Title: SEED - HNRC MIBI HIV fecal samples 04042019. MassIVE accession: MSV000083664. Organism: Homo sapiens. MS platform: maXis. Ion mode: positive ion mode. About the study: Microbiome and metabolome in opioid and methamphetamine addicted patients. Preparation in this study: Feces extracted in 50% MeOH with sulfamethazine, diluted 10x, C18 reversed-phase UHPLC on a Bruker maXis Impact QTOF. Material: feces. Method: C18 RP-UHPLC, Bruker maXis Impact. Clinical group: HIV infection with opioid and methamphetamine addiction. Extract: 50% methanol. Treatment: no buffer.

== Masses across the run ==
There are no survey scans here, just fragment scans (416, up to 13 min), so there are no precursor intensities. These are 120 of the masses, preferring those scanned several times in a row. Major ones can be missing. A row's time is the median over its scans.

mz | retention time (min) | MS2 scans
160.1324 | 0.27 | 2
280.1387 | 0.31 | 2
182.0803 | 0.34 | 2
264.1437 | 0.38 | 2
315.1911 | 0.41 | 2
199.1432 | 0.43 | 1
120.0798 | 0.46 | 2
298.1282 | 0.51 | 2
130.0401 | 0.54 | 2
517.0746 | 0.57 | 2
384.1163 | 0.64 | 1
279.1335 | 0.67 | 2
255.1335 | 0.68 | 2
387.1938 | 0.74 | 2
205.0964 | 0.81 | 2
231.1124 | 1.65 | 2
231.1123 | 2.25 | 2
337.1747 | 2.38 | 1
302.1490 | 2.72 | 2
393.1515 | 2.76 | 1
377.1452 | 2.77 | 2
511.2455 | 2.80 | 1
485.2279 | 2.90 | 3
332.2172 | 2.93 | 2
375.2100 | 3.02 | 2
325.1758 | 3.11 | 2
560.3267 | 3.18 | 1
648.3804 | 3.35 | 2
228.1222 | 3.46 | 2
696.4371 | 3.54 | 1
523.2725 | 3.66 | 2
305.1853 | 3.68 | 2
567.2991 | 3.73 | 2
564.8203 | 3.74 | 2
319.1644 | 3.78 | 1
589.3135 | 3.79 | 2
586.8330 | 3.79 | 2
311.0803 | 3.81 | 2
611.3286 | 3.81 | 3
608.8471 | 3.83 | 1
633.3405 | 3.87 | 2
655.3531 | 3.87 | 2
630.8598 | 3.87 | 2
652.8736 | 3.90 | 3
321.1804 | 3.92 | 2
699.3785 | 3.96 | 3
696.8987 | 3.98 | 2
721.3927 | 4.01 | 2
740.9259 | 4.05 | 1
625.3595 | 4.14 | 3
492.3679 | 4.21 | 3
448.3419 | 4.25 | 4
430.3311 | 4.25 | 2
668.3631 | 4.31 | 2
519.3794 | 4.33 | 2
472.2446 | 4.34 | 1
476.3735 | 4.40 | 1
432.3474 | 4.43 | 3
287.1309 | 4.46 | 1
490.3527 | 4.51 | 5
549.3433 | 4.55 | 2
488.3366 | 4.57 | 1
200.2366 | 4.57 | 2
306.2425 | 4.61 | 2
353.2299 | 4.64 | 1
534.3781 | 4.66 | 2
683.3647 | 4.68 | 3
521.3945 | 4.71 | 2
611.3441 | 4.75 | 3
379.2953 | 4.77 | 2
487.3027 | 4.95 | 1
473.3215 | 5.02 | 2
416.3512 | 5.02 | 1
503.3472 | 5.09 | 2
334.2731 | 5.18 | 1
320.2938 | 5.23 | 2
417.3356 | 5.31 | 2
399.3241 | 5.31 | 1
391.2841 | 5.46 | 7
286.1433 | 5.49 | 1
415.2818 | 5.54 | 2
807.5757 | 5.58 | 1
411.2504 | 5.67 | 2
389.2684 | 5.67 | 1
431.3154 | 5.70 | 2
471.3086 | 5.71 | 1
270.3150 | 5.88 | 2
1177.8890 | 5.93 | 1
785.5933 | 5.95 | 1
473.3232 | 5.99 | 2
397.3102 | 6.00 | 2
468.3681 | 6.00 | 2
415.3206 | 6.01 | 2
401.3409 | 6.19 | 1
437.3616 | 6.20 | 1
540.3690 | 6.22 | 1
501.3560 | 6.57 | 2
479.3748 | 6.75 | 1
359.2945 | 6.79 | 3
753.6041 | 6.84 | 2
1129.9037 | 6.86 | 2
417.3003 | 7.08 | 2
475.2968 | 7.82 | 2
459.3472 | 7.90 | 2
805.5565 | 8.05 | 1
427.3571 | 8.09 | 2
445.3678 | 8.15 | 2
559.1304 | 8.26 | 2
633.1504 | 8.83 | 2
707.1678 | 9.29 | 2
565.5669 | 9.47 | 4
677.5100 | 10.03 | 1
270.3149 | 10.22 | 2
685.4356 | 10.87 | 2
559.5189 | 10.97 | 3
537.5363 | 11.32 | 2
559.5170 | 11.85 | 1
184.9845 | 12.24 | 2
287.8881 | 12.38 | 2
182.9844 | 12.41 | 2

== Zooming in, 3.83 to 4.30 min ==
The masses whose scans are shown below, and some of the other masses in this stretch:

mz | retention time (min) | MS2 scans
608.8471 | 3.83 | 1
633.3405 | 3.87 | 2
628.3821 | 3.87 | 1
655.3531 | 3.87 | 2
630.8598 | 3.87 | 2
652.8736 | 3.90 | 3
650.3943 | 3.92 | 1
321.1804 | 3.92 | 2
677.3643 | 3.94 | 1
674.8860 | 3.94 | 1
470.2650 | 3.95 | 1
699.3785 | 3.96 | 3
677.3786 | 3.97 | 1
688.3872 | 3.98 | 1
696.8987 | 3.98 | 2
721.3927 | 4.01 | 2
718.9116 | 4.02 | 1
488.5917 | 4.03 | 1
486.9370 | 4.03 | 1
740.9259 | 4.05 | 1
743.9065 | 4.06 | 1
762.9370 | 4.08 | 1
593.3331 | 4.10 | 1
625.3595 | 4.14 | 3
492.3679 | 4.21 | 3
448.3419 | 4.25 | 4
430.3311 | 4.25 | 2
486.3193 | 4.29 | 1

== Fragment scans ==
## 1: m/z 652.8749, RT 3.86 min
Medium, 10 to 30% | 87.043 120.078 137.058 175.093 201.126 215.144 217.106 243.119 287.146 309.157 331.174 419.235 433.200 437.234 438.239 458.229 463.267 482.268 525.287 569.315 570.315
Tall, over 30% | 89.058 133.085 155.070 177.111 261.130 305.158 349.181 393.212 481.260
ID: Fragments with one fitting formula: 155.070 C8H11O3+, 133.085 C6H13O3+, 87.043 C4H7O2+.

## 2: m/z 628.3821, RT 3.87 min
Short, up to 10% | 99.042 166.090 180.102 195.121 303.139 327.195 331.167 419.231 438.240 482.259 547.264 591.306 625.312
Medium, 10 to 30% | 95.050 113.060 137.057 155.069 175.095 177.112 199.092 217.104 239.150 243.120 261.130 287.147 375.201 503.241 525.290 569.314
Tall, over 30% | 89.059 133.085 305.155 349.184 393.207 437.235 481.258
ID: Fragments with one fitting formula: 113.060 C6H9O2+, 89.059 C4H9O2+.

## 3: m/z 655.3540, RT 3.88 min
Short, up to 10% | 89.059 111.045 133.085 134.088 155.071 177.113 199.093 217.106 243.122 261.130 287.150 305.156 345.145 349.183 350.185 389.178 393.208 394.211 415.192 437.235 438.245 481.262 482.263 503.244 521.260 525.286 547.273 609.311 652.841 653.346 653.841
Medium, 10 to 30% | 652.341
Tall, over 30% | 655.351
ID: Ion formula probably C30H55O15+. A better scan would help confirm this. (p = 0.75).
Fragment ions: 89.059: C4H9O2+ | 133.085: C6H13O3+ | 217.106: C10H17O5+ | 243.122: C12H19O5+ | 261.130: C12H21O6+ | 305.156: C14H25O7+ | 345.145: C23H21O3+ | 349.183: C16H29O8+ | 389.178: C18H29O9+ | 393.208: C18H33O9+ | 437.235: C20H37O10+ | 481.262: C22H41O11+ loss of C8H14O4 | 525.286: C24H45O12+ loss of C6H10O3 | 609.311: C28H49O14+ loss of C2H6O

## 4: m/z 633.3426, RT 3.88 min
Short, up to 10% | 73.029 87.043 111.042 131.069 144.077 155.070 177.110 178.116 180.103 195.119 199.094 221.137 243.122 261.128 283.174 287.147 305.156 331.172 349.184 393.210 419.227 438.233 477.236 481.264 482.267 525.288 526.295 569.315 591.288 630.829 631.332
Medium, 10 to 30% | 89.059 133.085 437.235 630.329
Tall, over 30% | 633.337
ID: Fragments with one fitting formula: 155.070 C8H11O3+, 89.059 C4H9O2+, 87.043 C4H7O2+, 73.029 C3H5O2+.

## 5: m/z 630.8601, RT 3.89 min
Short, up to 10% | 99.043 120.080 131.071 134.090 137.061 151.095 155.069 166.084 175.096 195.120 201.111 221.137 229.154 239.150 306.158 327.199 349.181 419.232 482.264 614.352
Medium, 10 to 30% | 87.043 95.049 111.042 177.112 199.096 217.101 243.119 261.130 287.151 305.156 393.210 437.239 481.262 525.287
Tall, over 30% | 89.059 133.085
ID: Fragments with one fitting formula: 120.080 C8H10N+, 95.049 C6H7O+, 89.059 C4H9O2+, 87.043 C4H7O2+.

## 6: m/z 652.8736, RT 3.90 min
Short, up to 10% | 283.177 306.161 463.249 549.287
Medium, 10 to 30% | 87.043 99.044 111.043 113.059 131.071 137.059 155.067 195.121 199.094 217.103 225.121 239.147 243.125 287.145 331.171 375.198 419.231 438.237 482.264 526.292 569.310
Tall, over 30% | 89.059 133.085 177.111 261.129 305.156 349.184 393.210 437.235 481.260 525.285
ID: Fragments with one fitting formula: 89.059 C4H9O2+, 87.043 C4H7O2+.

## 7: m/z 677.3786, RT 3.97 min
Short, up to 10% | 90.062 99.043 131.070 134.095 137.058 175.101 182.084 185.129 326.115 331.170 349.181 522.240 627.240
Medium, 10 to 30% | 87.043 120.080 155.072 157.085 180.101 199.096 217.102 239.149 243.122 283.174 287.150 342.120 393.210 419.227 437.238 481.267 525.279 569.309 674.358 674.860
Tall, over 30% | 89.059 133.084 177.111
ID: Fragments with one fitting formula: 157.085 C8H13O3+, 134.095 C9H12N+, 120.080 C8H10N+, 89.059 C4H9O2+, 87.043 C4H7O2+.

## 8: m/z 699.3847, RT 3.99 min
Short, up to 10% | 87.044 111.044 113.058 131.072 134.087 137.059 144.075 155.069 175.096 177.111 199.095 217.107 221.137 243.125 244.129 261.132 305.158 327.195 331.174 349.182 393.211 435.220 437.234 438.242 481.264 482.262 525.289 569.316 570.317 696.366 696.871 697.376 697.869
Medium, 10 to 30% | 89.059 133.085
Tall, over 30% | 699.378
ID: Fragments with one fitting formula: 144.075 C5H10N3O2+, 111.044 C6H7O2+, 89.059 C4H9O2+, 87.044 C4H7O2+.

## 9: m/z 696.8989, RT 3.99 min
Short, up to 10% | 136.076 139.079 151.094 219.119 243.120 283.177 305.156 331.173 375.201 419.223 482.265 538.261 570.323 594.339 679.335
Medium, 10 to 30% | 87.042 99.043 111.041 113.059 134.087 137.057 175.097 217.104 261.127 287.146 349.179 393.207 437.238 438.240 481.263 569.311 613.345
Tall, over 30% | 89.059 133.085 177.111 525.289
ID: Fragments with one fitting formula: 89.059 C4H9O2+, 87.042 C4H7O2+.

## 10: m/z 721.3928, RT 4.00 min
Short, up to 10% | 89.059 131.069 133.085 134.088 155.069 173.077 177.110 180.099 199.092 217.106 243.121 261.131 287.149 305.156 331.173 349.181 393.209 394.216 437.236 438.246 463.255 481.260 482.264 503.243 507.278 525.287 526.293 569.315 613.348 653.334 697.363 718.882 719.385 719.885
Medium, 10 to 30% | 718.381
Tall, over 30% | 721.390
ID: Ion formula probably C43H53N4O6+. A better scan would help confirm this. (p = 0.72).
Fragment ions: 131.069: C6H11O3+ | 155.069: C8H11O3+ | 199.092: C8H13N3O3+• | 261.131: C12H21O6+ | 331.173: C17H23N4O3+ | 349.181: C26H23N+• | 393.209: C19H29N4O5+ | 394.216: C28H28NO+ | 437.236: C21H33N4O6+ | 463.255: C28H35N2O4+ | 503.243: C32H31N4O2+ | 525.287: C37H37N2O+ loss of C6H16N2O5 | 569.315: C39H41N2O2+ loss of C4H12N2O4

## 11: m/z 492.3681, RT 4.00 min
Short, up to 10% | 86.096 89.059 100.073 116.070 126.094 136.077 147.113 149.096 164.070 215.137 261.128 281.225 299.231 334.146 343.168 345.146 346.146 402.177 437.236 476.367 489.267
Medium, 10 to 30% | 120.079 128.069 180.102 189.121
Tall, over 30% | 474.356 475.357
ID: Ion formula probably C29H50NO5+. A better scan would help confirm this. (p = 0.78).
Fragment ions: 86.096: C5H12N+ | 116.070: C5H10NO2+ | 120.079: C8H10N+ | 128.069: C6H10NO2+ | 149.096: C10H13O+ | 164.070: C9H10NO2+ | 180.102: C10H14NO2+ | 474.356: C29H48NO4+ loss of H2O

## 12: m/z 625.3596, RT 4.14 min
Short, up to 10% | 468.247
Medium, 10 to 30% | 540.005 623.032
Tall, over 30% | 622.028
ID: The ion is C34H49N4O7+. A better scan would help confirm this. Much of the strong signal is not assigned to this ion.

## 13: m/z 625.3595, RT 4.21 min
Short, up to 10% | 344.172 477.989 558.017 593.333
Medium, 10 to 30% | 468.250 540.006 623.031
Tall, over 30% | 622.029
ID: The ion is C34H49N4O7+. A better scan would help confirm this. Much of the strong signal is not assigned to this ion.

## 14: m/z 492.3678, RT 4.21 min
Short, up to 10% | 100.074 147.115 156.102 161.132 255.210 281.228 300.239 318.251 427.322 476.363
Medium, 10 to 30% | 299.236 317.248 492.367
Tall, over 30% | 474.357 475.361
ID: The ion is C29H50NO5+. (p = 0.96).
Fragment ions: 147.115: C11H15+ | 156.102: C8H14NO2+ | 161.132: C12H17+ | 255.210: C19H27+ | 299.236: C21H31O+ loss of C8H19NO4 | 474.357: C29H48NO4+ loss of H2O | 492.367: C29H50NO5+ (precursor)

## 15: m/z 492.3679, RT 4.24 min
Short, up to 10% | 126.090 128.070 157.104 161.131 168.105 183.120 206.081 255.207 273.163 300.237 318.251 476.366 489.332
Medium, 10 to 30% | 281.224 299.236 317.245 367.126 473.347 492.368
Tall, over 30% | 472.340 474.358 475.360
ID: Ion formula probably C29H50NO5+. A better scan would help confirm this.

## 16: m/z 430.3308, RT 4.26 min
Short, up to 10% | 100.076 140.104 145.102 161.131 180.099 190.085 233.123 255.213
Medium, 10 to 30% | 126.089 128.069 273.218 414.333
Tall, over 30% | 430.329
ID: Ion formula probably C27H44NO3+. (p = 0.79).
Chance of each structure: 0.11 Isoesculeogenin A, CC1C2C(CC3C4CCC5CC(O)CCC5(C)C4CCC32C)OC12NCC(CO)CC2O as [M+H-H2O]+ | 0.07 CC1CNC2C(C)C3CCC4C5CCC6CC(O)CCC6(C)C5CC4(C)C3OC23OC13 as [M+H]+ | 0.05 CC1CNC2C(C)C3C(CC4C5CCC6CC(O)CCC6(C)C5CCC43C)OC2(O)C1O as [M+H-H2O]+ | 0.04 CC1CNC2(OC3CC4C5CCC6CC(O)CCC6(C)C5CCC4(C)C3C2C)C(=O)C1 as [M+H]+ (in silico) | 0.03 CC1C2C(CC3C4CC=C5CCCCC5(C)C4CCC32C)OC12NCC(CO)CC2O as [M+H]+ (in silico) | 0.70 none of these
Fragment ions: 100.076: C5H10NO+ | 126.089: C7H12NO+ | 128.069: C6H10NO2+ | 161.131: C12H17+ | 190.085: C11H12NO2+ | 273.218: C19H29O+ loss of C8H15NO2 | 430.329: C27H44NO3+ (precursor)

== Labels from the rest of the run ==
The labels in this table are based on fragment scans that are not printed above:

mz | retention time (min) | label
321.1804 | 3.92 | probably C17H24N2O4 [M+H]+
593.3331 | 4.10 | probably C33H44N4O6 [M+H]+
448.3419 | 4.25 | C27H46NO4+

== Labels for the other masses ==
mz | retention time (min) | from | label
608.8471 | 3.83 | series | likely an ethoxylated polymer, one of a series 44.026 Da apart in neutral mass
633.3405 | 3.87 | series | likely an ethoxylated polymer, one of a series 44.026 Da apart in neutral mass
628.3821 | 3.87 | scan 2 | unlabelled
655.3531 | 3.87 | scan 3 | tentatively C30H55O15+, in a PEG-type series, so probably a contaminant
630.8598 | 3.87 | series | likely an ethoxylated polymer, one of a series 44.026 Da apart in neutral mass
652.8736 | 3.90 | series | likely an ethoxylated polymer, one of a series 44.026 Da apart in neutral mass
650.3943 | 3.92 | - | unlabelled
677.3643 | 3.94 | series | likely an ethoxylated polymer, one of a series 44.026 Da apart in neutral mass
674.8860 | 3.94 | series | likely an ethoxylated polymer, one of a series 44.026 Da apart in neutral mass
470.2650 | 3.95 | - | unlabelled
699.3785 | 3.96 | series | likely an ethoxylated polymer, one of a series 44.026 Da apart in neutral mass
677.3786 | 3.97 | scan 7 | unlabelled
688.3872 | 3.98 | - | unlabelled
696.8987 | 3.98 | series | likely an ethoxylated polymer, one of a series 44.026 Da apart in neutral mass
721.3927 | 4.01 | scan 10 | tentatively C43H53N4O6+
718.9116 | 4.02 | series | likely an ethoxylated polymer, one of a series 44.026 Da apart in neutral mass
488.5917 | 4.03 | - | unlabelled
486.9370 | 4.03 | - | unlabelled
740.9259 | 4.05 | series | likely an ethoxylated polymer, one of a series 44.026 Da apart in neutral mass
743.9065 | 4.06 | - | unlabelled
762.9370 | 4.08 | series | likely an ethoxylated polymer, one of a series 44.026 Da apart in neutral mass
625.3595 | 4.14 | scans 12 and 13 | probably C34H49N4O7+ (the spectrum may be mixed)
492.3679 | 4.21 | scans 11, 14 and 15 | tentatively C29H50NO5+
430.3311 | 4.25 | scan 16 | tentatively C27H44NO3+
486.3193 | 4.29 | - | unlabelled